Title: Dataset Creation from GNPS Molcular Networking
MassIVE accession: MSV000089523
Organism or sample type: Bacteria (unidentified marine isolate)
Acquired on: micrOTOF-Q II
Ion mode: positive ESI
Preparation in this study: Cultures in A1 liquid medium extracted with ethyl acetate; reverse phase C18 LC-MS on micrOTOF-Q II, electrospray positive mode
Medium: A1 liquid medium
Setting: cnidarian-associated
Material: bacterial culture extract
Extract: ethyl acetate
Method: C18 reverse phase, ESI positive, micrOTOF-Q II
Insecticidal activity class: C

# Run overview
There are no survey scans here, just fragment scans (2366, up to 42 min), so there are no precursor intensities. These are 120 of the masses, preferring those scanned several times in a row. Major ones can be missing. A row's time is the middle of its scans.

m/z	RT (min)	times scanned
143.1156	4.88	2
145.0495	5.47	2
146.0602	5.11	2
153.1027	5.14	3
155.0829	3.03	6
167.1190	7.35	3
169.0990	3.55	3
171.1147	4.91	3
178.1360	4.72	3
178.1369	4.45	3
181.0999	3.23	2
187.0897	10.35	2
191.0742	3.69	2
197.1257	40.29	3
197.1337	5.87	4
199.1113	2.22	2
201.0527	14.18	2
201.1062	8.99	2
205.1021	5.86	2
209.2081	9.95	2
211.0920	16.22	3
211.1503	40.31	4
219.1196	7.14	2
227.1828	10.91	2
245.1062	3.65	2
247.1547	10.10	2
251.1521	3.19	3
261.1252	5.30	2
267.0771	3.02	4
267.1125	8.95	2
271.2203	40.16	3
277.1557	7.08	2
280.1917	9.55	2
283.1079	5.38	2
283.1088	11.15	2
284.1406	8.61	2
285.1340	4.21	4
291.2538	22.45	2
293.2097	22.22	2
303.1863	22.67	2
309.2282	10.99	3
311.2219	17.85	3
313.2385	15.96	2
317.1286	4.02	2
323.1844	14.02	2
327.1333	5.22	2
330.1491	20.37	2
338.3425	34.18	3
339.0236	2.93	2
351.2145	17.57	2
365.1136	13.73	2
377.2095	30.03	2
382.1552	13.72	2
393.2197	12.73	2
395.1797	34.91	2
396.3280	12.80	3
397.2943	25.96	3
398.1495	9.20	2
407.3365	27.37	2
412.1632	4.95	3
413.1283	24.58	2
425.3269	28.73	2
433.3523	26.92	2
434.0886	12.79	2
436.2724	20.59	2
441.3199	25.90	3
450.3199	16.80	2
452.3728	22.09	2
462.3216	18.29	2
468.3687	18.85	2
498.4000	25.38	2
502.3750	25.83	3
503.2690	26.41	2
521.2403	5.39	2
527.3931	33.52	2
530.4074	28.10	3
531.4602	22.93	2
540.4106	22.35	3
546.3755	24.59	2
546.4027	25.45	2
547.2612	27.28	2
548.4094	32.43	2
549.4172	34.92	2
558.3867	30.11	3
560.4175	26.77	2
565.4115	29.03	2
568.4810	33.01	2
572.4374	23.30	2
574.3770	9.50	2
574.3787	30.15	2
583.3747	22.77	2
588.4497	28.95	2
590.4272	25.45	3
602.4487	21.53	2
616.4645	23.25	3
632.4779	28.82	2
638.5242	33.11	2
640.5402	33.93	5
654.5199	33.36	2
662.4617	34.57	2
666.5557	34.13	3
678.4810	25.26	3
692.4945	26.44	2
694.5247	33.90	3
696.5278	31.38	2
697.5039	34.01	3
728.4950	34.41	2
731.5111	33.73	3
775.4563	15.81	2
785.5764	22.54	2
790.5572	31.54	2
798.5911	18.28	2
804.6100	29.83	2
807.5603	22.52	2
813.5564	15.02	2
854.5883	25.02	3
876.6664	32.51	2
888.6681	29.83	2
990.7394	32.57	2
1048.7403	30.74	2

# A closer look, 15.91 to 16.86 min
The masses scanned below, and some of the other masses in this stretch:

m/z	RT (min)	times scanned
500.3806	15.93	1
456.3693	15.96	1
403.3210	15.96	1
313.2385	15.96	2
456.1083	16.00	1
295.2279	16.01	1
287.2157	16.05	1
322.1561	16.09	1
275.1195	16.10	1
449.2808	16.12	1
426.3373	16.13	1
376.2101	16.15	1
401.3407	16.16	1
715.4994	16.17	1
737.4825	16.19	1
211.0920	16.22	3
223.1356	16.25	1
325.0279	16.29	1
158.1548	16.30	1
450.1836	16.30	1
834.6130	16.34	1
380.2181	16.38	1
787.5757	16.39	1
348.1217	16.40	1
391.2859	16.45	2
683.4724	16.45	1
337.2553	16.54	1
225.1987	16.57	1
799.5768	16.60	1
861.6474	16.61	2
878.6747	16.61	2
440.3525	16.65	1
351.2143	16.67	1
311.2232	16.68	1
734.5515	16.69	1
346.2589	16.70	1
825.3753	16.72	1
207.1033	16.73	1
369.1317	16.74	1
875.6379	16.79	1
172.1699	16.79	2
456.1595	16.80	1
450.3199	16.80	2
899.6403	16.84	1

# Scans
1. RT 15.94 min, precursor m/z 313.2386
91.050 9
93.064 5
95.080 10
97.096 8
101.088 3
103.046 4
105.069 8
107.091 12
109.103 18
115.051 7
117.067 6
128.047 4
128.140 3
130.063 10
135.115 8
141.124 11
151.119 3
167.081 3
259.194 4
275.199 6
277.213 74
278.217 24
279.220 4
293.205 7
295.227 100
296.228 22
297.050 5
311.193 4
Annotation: Ion C18H33O4+, likely [M+H]+ of C18H32O4; structure open.
Fragment ions: 105.069 C8H9+ | 277.213 C18H29O2+ (2 H2O lost) | 295.227 C18H31O3+ (H2O lost)

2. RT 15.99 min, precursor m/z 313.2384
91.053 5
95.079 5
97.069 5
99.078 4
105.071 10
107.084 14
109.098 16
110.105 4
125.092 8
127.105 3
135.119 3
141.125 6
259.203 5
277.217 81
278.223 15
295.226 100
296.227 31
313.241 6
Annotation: Best ion formula, uncertain: C18H33O4+. This ion alone may not settle the call.
Fragment ions: 91.053 C7H7+ | 277.217 C18H29O2+ (2 H2O lost) | 295.226 C18H31O3+ (H2O lost)

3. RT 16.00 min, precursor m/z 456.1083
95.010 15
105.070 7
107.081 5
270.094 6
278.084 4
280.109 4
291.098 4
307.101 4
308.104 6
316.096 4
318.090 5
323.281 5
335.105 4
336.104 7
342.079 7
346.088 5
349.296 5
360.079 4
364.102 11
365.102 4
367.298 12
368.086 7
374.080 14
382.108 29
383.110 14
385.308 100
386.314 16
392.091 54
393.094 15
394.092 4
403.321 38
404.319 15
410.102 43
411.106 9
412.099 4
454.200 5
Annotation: Neutral losses: CH2O2 + H2O to 392.091. By mass alone: 105.070 C8H9+. No confident formula. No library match.

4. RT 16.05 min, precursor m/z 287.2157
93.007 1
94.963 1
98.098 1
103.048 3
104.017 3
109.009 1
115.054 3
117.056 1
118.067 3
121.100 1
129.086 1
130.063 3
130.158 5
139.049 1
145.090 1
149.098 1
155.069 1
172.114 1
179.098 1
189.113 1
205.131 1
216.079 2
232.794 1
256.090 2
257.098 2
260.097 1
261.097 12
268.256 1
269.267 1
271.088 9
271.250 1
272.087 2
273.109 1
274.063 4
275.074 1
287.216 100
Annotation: By mass alone: 130.158 C8H20N+. No confident formula. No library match.

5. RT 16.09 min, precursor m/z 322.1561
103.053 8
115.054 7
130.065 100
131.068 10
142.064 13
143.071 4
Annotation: Ion C19H20N3O2+, likely [M+H]+ of C19H19N3O2; structure open. Likely class: Indoles and derivatives.
Fragment ions: 103.053 C8H7+ | 115.054 C9H7+ | 130.065 C9H8N+ (C10H12N2O2 lost) | 142.064 C10H8N+ (C9H12N2O2 lost)

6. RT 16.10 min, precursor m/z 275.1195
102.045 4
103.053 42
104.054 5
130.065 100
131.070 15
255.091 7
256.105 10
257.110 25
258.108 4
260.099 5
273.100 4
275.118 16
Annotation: Best ion formula, uncertain: C18H15N2O+.
Fragment ions: 103.053 C8H7+ (C10H8N2O lost) | 130.065 C9H8N+ (C9H7NO lost) | 275.118 precursor

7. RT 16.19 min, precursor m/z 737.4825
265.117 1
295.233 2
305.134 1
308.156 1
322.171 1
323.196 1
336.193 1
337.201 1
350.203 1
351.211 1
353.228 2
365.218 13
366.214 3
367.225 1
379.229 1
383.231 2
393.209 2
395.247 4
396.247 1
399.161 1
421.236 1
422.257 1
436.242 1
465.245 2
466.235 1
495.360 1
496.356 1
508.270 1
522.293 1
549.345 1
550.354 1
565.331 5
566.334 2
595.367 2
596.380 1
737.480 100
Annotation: Ion C35H66N6NaO9+, likely [M+Na]+ of C35H66N6O9; structure open. Likely class: Fatty Acyls. This ion alone may not settle the call.
Fragment ions: 508.270 C22H39N5NaO7+ | 737.480 precursor

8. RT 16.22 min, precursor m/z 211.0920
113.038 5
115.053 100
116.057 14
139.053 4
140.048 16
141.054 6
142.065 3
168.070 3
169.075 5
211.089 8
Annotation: No confident formula. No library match.

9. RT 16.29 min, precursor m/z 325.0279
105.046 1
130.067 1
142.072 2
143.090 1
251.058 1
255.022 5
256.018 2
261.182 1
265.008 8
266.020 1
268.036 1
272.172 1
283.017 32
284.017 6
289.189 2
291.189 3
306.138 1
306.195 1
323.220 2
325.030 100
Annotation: No confident formula. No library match.

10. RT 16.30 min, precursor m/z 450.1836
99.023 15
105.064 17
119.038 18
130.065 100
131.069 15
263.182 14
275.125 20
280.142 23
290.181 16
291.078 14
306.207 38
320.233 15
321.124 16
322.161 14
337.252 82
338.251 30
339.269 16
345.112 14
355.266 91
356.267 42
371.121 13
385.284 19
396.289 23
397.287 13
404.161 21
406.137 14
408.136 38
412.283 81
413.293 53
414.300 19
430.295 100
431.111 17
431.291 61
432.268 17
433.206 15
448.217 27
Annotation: By mass alone: 130.065 C9H8N+. Often a marker: 130.065 (indole methylene); isomers are possible. No confident formula. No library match.

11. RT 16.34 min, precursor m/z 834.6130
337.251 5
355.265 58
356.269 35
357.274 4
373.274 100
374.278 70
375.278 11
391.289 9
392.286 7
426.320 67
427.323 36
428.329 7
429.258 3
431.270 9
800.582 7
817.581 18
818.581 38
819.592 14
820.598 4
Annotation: Ion formula C48H84NO10+; adduct and structure open. Likely class: Steroids and steroid derivatives.
Fragment ions: 337.251 C24H33O+ | 356.269 C24H36O2+• | 374.278 C24H38O3+• | 426.320 C24H44NO5+ | 427.323 C31H41N+• | 431.270 C33H35+ | 817.581 C48H81O10+ (NH3 lost) | 818.581 C48H82O10+•

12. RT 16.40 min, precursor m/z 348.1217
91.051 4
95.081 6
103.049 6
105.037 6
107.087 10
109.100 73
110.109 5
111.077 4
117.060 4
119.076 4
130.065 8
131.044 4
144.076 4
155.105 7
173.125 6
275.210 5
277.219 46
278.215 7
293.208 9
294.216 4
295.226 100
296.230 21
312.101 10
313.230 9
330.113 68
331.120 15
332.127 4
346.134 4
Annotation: Best ion formula, uncertain: C19H19NNaO4+.

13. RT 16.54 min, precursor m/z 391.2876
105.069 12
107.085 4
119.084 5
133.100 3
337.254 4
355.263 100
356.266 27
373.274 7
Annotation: Likely cholic acid, CC(CCC(=O)O)C1CCC2C3C(O)CC4CC(O)CCC4(C)C3CC(O)C12C or a close isomer (C24H40O5, [M+H-H2O]+). Likely class: Steroids and steroid derivatives.
Fragment ions: 105.069 C8H9+ | 119.084 C9H11+ | 355.263 C24H35O2+ (2 H2O lost) | 373.274 C24H37O3+ (H2O lost)

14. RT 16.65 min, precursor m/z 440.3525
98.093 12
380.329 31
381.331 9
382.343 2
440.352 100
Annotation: Ion C29H46NO2+, likely [M+H]+ of C29H45NO2; structure open.
Fragment ions: 380.329 C27H42N+ (C2H4O2 lost) | 382.343 C27H44N+ (C2H2O2 lost) | 440.352 precursor
Chance of each structure for C29H45NO2 [M+H]+: CC(=O)OC1CCC2(C)C(=CCC3C2CCC2(C)C3CC3C2C(C)C2CCC(C)CN23)C1, p=0.10 | CC(=O)OC1CC2C3CC=C4CC=CCC4(C)C3CCC2(C)C1C(C)C1CCC(C)CN1 (in silico), p=0.03 | not listed, p=0.87

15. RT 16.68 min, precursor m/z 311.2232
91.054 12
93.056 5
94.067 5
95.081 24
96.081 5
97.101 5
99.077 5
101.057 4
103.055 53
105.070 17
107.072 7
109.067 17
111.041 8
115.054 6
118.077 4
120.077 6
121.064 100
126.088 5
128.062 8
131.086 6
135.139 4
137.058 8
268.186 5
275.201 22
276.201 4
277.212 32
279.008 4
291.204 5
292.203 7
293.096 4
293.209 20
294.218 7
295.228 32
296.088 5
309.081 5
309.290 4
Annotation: Ion formula C18H31O4+; adduct and structure open.

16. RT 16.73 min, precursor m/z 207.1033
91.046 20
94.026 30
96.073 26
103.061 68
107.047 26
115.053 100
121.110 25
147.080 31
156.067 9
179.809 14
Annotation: Best ion formula, uncertain: C12H15O3+. The call may need more than this one scan. Some main peaks are unassigned, so the spectrum may be mixed.

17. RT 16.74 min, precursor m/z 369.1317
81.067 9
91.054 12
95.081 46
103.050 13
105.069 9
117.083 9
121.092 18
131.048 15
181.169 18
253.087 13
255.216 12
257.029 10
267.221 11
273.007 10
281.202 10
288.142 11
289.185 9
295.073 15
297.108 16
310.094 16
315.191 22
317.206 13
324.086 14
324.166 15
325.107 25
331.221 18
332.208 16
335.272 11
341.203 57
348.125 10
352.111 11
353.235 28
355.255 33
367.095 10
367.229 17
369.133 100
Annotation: By mass alone: 105.069 C8H9+, 91.054 C7H7+. Often a marker: 91.054 (benzyl or tropylium); isomers are possible. No confident formula. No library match.

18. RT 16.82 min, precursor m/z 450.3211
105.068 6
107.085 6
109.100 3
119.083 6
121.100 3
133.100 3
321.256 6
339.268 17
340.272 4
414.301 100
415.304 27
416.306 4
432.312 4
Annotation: Ion formula C26H44NO5+; adduct and structure open. Likely class: Steroids and steroid derivatives. May be an in-source fragment.
Fragment ions: 107.085 C8H11+ | 321.256 C24H33+ | 339.268 C24H35O+ | 414.301 C26H40NO3+ (2 H2O lost)

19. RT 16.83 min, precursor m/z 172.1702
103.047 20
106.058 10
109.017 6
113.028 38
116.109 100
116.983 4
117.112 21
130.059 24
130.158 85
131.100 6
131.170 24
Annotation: Ion formula C10H22NO+; adduct and structure open. A better scan would help confirm this. Some main peaks are unassigned, so the spectrum may be mixed.

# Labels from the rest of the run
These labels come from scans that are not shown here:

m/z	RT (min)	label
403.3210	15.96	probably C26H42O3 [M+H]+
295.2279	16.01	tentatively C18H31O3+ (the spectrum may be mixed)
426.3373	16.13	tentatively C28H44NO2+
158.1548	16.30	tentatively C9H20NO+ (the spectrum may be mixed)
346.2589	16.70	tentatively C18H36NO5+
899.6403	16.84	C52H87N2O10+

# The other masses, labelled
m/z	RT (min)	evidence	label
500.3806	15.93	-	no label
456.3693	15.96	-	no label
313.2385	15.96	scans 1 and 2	probably C18H32O4 [M+H]+
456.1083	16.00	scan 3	no label
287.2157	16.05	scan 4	no label
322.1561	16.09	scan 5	probably C19H19N3O2 [M+H]+
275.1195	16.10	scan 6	tentatively C18H15N2O+
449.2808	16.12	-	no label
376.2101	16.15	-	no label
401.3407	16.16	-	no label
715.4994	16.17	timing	probably [M+H]+ of the molecule that gives 737.4825 (C35H66N6O9)
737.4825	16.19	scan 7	probably C35H66N6O9 [M+Na]+
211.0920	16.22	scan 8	no label
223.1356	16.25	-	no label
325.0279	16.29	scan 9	no label
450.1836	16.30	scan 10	no label
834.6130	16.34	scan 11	C48H84NO10+
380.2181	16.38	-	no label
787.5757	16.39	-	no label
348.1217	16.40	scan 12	tentatively C19H19NNaO4+
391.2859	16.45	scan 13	likely cholic acid or an isomer, C24H40O5 [M+H-H2O]+
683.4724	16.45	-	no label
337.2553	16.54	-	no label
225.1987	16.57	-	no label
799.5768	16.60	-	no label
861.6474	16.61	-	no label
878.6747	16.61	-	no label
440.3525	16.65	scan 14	probably C29H45NO2 [M+H]+
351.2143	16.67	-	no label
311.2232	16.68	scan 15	probably C18H31O4+
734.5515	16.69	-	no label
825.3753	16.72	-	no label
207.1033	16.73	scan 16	tentatively C12H15O3+ (the spectrum may be mixed)
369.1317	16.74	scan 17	no label
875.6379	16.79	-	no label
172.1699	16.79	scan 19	probably C10H22NO+ (the spectrum may be mixed)
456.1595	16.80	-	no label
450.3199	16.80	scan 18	C26H44NO5+

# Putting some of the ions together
- At 16.19 min, 2 masses probably come from one molecule, C35H66N6O9: 737.4825 [M+Na]+ and 715.4994 [M+H]+.